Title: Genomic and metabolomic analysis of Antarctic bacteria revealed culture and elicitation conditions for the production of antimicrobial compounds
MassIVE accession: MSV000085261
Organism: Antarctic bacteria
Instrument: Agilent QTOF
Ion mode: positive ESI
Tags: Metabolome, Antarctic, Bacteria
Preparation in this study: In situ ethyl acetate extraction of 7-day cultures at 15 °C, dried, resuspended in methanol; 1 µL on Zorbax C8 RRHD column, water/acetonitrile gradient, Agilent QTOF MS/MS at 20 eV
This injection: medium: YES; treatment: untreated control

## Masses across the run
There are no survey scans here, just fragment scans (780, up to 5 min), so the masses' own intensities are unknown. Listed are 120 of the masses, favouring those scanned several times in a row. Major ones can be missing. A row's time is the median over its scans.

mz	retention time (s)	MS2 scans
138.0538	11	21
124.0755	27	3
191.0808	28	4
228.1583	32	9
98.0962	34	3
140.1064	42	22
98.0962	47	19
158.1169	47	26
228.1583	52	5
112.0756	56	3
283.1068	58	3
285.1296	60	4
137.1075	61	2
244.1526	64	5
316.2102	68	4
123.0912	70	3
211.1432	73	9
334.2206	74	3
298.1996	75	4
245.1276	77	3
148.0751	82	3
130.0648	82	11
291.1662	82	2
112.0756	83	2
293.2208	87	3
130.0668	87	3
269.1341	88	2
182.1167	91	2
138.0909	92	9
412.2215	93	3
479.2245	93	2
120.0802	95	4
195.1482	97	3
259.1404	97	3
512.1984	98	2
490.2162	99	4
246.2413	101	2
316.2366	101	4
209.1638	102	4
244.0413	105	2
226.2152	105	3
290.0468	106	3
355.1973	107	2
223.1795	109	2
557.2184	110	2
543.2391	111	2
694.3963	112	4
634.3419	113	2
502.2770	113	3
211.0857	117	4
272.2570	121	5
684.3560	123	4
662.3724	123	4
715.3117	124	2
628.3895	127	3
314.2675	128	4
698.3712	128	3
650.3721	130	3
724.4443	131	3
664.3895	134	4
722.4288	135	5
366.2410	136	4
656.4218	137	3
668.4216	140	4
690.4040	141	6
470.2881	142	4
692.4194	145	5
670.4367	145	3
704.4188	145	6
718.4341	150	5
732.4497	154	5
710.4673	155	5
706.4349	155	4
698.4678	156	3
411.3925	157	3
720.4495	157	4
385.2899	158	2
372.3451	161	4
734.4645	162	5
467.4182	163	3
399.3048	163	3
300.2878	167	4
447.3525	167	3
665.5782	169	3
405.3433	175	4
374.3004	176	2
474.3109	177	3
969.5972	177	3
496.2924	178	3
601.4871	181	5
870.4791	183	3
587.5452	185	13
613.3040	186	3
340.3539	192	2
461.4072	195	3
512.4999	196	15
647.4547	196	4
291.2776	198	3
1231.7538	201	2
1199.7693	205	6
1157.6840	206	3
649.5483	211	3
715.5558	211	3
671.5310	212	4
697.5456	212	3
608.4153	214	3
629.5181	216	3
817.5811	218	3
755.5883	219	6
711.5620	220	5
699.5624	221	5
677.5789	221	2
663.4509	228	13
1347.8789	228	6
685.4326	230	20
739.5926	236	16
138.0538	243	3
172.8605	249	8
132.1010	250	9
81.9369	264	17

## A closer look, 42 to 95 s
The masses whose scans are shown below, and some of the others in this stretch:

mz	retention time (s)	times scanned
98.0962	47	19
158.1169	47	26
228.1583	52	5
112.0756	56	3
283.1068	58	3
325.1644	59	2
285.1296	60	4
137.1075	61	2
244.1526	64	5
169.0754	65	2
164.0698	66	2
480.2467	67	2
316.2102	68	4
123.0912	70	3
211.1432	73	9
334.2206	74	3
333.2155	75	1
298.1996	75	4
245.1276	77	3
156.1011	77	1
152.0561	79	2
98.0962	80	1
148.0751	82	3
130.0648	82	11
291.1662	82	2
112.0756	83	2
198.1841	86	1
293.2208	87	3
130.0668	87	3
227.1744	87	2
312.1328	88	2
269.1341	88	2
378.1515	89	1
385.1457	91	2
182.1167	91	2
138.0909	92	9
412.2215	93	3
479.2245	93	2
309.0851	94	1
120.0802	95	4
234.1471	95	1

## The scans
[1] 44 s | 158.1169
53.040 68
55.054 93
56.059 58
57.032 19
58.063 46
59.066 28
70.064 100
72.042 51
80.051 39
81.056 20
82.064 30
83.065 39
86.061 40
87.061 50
Composition C8H16NO2+; not identified further. Some main peaks are unassigned, so the spectrum may be mixed.

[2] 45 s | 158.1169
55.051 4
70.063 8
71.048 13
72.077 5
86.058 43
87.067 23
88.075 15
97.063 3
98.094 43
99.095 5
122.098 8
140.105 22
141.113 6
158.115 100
Low-mass fragments fit 88.075 C4H10NO+, 86.058 C4H8NO+. No confident formula. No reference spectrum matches.

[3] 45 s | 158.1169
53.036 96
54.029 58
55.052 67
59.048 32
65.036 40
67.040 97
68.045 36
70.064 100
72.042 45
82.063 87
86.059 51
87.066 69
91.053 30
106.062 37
Ion C8H16NO2+, likely [M+H]+ of C8H15NO2; structure open. Some main peaks are unassigned, so the spectrum may be mixed.

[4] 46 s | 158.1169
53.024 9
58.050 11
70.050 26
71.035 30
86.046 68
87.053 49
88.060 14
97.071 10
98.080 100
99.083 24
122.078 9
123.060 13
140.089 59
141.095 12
Best ion formula, uncertain: C8H16NO2+. This scan alone may not settle the call. Some main peaks are unassigned, so the spectrum may be mixed.

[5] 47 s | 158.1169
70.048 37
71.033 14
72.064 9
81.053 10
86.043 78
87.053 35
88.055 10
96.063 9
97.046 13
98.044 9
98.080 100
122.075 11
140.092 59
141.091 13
Best ion formula, uncertain: C8H16NO2+. This scan alone may not settle the call. Some main peaks are unassigned, so the spectrum may be mixed.

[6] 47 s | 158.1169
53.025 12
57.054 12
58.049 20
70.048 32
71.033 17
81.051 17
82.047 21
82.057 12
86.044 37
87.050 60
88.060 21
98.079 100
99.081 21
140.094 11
Best ion formula, uncertain: C8H16NO2+. This scan alone may not settle the call. Some main peaks are unassigned, so the spectrum may be mixed.

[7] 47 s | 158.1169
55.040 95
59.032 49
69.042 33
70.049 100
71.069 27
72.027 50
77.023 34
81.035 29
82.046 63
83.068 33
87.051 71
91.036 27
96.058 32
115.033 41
Best ion formula, uncertain: C8H16NO2+. Some main peaks are unassigned, so the spectrum may be mixed.

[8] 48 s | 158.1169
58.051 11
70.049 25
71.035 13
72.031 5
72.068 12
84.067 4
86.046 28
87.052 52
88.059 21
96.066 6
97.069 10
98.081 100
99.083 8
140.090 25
Best ion formula, uncertain: C8H16NO2+. This scan alone may not settle the call. Some main peaks are unassigned, so the spectrum may be mixed.

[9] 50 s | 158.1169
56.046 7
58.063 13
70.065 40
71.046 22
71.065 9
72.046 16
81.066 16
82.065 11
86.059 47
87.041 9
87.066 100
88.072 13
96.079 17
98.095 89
Composition C8H16NO2+; not identified further. This scan alone may not settle the call.
Annotated peaks:
58.063: C3H8N+
70.065: C4H8N+ loss of C4H8O2
72.046: C3H6NO+ loss of C5H10O
82.065: C5H8N+ loss of C3H8O2
86.059: C4H8NO+ loss of C4H8O
96.079: C6H10N+ loss of C2H6O2
98.095: C6H12N+ loss of C2H4O2

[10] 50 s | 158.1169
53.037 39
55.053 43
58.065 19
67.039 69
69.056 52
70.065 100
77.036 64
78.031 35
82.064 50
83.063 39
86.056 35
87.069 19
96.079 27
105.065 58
Composition C8H16NO2+; not identified further.
Annotated peaks:
53.037: C4H5+
55.053: C4H7+
58.065: C3H8N+
70.065: C4H8N+ loss of C4H8O2
82.064: C5H8N+ loss of C3H8O2
96.079: C6H10N+ loss of C2H6O2

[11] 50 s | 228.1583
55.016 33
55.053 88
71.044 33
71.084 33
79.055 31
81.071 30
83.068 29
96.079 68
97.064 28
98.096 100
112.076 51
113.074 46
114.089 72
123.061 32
Composition C12H22NO3+; not identified further.

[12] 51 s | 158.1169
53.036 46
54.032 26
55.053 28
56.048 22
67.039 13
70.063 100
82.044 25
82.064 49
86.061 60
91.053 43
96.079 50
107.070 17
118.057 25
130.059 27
Composition C8H16NO2+; not identified further.
Annotated peaks:
54.032: C3H4N+
55.053: C4H7+
56.048: C3H6N+
70.063: C4H8N+ loss of C4H8O2
82.064: C5H8N+ loss of C3H8O2
86.061: C4H8NO+ loss of C4H8O
91.053: C7H7+
96.079: C6H10N+ loss of C2H6O2

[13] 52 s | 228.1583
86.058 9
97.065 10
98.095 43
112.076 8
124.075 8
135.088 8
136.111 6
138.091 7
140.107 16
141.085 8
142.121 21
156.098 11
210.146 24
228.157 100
Ion C12H22NO3+, likely [M+H]+ of C12H21NO3; structure open.
Annotated peaks:
97.065: C6H9O+
98.095: C6H12N+
112.076: C6H10NO+
124.075: C7H10NO+
136.111: C9H14N+ loss of C3H8O3
138.091: C8H12NO+ loss of C4H10O2
140.107: C8H14NO+ loss of C4H8O2
142.121: C8H16NO+ loss of C4H6O2
210.146: C12H20NO2+ loss of H2O
228.157: C12H22NO3+ (precursor)

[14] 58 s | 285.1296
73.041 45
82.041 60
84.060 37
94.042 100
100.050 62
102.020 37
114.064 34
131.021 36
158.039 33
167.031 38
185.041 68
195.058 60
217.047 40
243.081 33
Mass differences fit C3H6 to 243.081. Low-mass fragments fit 73.041 C2H5N2O+. No confident formula. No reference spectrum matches.

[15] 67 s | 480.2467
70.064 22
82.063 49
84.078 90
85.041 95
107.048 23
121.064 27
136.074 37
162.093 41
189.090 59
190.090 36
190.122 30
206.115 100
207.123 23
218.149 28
Low-mass fragments fit 85.041 C3H5N2O+, 70.064 C4H8N+. No confident formula. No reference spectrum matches.

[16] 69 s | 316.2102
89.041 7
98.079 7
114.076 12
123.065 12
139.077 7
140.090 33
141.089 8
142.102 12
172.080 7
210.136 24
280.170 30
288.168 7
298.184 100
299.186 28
Best ion formula, uncertain: C16H30NO5+. This scan alone may not settle the call. Some main peaks are unassigned, so the spectrum may be mixed.

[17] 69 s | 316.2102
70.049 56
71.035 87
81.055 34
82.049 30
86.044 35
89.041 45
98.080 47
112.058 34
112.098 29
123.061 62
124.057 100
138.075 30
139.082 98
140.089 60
Best ion formula, uncertain: C16H30NO5+. This scan alone may not settle the call. Some main peaks are unassigned, so the spectrum may be mixed.

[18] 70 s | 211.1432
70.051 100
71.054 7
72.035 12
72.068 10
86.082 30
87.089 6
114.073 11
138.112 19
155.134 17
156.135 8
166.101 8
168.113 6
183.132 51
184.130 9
Best ion formula, uncertain: C11H19N2O2+. This scan alone may not settle the call.

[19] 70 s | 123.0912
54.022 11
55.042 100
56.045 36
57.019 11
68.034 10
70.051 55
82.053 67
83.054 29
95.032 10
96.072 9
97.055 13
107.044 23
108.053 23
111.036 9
Ion C7H11N2+, likely [M+H]+ of C7H10N2; structure open.

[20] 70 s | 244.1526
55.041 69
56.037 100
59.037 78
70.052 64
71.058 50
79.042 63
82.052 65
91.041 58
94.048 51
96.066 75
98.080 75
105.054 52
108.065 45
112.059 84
Best ion formula, uncertain: C12H22NO4+. This scan alone may not settle the call.

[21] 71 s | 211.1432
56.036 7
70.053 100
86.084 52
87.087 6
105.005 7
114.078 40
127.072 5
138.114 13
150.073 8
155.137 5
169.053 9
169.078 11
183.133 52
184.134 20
Ion C11H19N2O2+, likely [M+H]+ of C11H18N2O2; structure open. This scan alone may not settle the call.

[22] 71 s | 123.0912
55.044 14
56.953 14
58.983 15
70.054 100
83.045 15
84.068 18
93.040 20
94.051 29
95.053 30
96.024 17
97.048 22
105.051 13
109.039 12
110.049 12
Ion C7H11N2+, likely [M+H]+ of C7H10N2; structure open.

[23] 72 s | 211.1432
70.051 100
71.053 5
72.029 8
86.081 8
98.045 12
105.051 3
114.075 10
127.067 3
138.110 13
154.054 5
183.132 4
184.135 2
Best ion formula, uncertain: C11H19N2O2+. This scan alone may not settle the call.

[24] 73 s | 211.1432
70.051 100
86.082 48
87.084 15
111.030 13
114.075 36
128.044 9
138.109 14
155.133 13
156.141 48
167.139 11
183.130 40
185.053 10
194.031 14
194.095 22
Best ion formula, uncertain: C11H19N2O2+. This scan alone may not settle the call.

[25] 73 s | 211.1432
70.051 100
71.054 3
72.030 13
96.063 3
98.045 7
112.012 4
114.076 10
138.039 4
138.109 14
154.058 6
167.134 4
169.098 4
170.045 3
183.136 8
Ion C11H19N2O2+, likely [M+H]+ of C11H18N2O2; structure open.

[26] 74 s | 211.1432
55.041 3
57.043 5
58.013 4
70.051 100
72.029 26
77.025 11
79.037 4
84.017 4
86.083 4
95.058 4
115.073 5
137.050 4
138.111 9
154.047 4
Ion C11H19N2O2+, likely [M+H]+ of C11H18N2O2; structure open.

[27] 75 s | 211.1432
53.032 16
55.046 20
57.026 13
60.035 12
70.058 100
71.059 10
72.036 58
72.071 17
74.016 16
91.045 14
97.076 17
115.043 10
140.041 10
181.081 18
Composition C11H19N2O2+; not identified further. This scan alone may not settle the call. Some main peaks are unassigned, so the spectrum may be mixed.

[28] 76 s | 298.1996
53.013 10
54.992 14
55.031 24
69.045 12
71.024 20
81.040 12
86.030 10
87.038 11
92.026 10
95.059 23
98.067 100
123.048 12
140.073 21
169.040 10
Low-mass fragments fit 71.024 C2H3N2O+, 69.045 C3H5N2+, 53.013 C2HN2+. No confident formula. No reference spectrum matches.

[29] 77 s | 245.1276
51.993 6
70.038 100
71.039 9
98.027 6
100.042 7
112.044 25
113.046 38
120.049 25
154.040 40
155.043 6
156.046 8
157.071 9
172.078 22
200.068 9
Best ion formula, uncertain: C14H17N2O2+. This scan alone may not settle the call. Some main peaks are unassigned, so the spectrum may be mixed.

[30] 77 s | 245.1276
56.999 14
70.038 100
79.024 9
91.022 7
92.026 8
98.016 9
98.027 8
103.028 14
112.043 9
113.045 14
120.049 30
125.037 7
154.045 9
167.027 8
Best ion formula, uncertain: C14H17N2O2+. This scan alone may not settle the call. Some main peaks are unassigned, so the spectrum may be mixed.

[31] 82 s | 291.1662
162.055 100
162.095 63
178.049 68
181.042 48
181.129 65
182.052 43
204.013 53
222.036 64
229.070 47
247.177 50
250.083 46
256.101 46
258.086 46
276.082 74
Best ion formula, uncertain: C14H24N2NaO3+. Another ion of the same compound would help confirm this.

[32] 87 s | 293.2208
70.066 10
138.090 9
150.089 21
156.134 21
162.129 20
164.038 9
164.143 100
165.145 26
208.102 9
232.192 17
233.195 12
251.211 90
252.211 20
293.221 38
Mass differences fit C2H2O to 251.211. Ranked ion formulas (unconfirmed): C17H29N2O2+, score 0.77. The first would be C17H28N2O2 as [M+H]+. Under C17H29N2O2+: fragment formulas: 251.211 C15H27N2O+, 164.143 C11H18N+, 162.129 C11H16N+, 138.090 C8H12NO+, 70.066 C4H8N+. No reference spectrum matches.

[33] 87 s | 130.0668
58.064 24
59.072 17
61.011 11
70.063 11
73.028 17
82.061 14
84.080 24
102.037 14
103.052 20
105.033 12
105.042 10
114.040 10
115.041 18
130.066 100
Low-mass fragments fit 84.080 C5H10N+, 58.064 C3H8N+. No confident formula. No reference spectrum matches.

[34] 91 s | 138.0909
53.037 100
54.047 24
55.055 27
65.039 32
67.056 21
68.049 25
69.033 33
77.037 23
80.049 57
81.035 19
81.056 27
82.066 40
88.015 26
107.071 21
Composition C8H12NO+; not identified further.
Annotated peaks:
53.037: C4H5+ loss of C4H7NO
55.055: C4H7+ loss of C4H5NO
65.039: C5H5+ loss of C3H7NO
68.049: C4H6N+ loss of C4H6O
69.033: C4H5O+ loss of C4H7N
77.037: C6H5+ loss of C2H7NO
80.049: C5H6N+ loss of C3H6O
82.066: C5H8N+ loss of C3H4O

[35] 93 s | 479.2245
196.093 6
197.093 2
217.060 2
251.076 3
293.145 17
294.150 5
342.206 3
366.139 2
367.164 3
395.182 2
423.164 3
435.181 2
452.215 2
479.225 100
Mass differences fit HCN to 452.215, C4H8 to 423.164. No confident formula. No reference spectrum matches.

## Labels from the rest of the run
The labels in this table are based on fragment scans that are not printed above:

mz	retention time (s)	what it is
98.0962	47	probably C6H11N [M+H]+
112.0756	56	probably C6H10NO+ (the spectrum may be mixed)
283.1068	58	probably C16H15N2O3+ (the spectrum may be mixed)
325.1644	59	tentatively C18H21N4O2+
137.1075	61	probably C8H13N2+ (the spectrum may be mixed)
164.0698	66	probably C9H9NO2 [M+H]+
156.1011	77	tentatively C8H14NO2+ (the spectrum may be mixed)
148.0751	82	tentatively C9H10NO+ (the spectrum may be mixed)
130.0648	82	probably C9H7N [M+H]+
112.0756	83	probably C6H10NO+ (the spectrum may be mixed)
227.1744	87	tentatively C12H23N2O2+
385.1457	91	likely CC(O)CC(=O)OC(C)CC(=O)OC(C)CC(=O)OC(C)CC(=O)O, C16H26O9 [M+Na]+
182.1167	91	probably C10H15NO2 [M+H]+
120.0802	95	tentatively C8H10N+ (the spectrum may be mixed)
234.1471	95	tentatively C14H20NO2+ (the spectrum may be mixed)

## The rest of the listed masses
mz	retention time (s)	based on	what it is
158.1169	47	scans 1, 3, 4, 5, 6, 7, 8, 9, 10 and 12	probably C8H15NO2 [M+H]+ (the spectrum may be mixed)
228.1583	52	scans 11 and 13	probably C12H21NO3 [M+H]+
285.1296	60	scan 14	unlabelled
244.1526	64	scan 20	tentatively C12H22NO4+
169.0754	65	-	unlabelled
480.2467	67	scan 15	unlabelled
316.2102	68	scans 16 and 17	tentatively C16H30NO5+ (the spectrum may be mixed)
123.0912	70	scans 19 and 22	probably C7H10N2 [M+H]+
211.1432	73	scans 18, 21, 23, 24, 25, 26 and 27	probably C11H18N2O2 [M+H]+
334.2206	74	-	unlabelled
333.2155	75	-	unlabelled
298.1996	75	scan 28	unlabelled
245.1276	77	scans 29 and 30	tentatively C14H17N2O2+ (the spectrum may be mixed)
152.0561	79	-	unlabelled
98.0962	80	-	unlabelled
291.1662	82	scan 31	tentatively C14H24N2NaO3+
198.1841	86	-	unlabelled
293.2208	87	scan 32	unlabelled
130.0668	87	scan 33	unlabelled
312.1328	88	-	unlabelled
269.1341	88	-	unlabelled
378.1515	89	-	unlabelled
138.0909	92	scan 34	C8H12NO+
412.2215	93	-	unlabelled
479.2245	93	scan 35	unlabelled
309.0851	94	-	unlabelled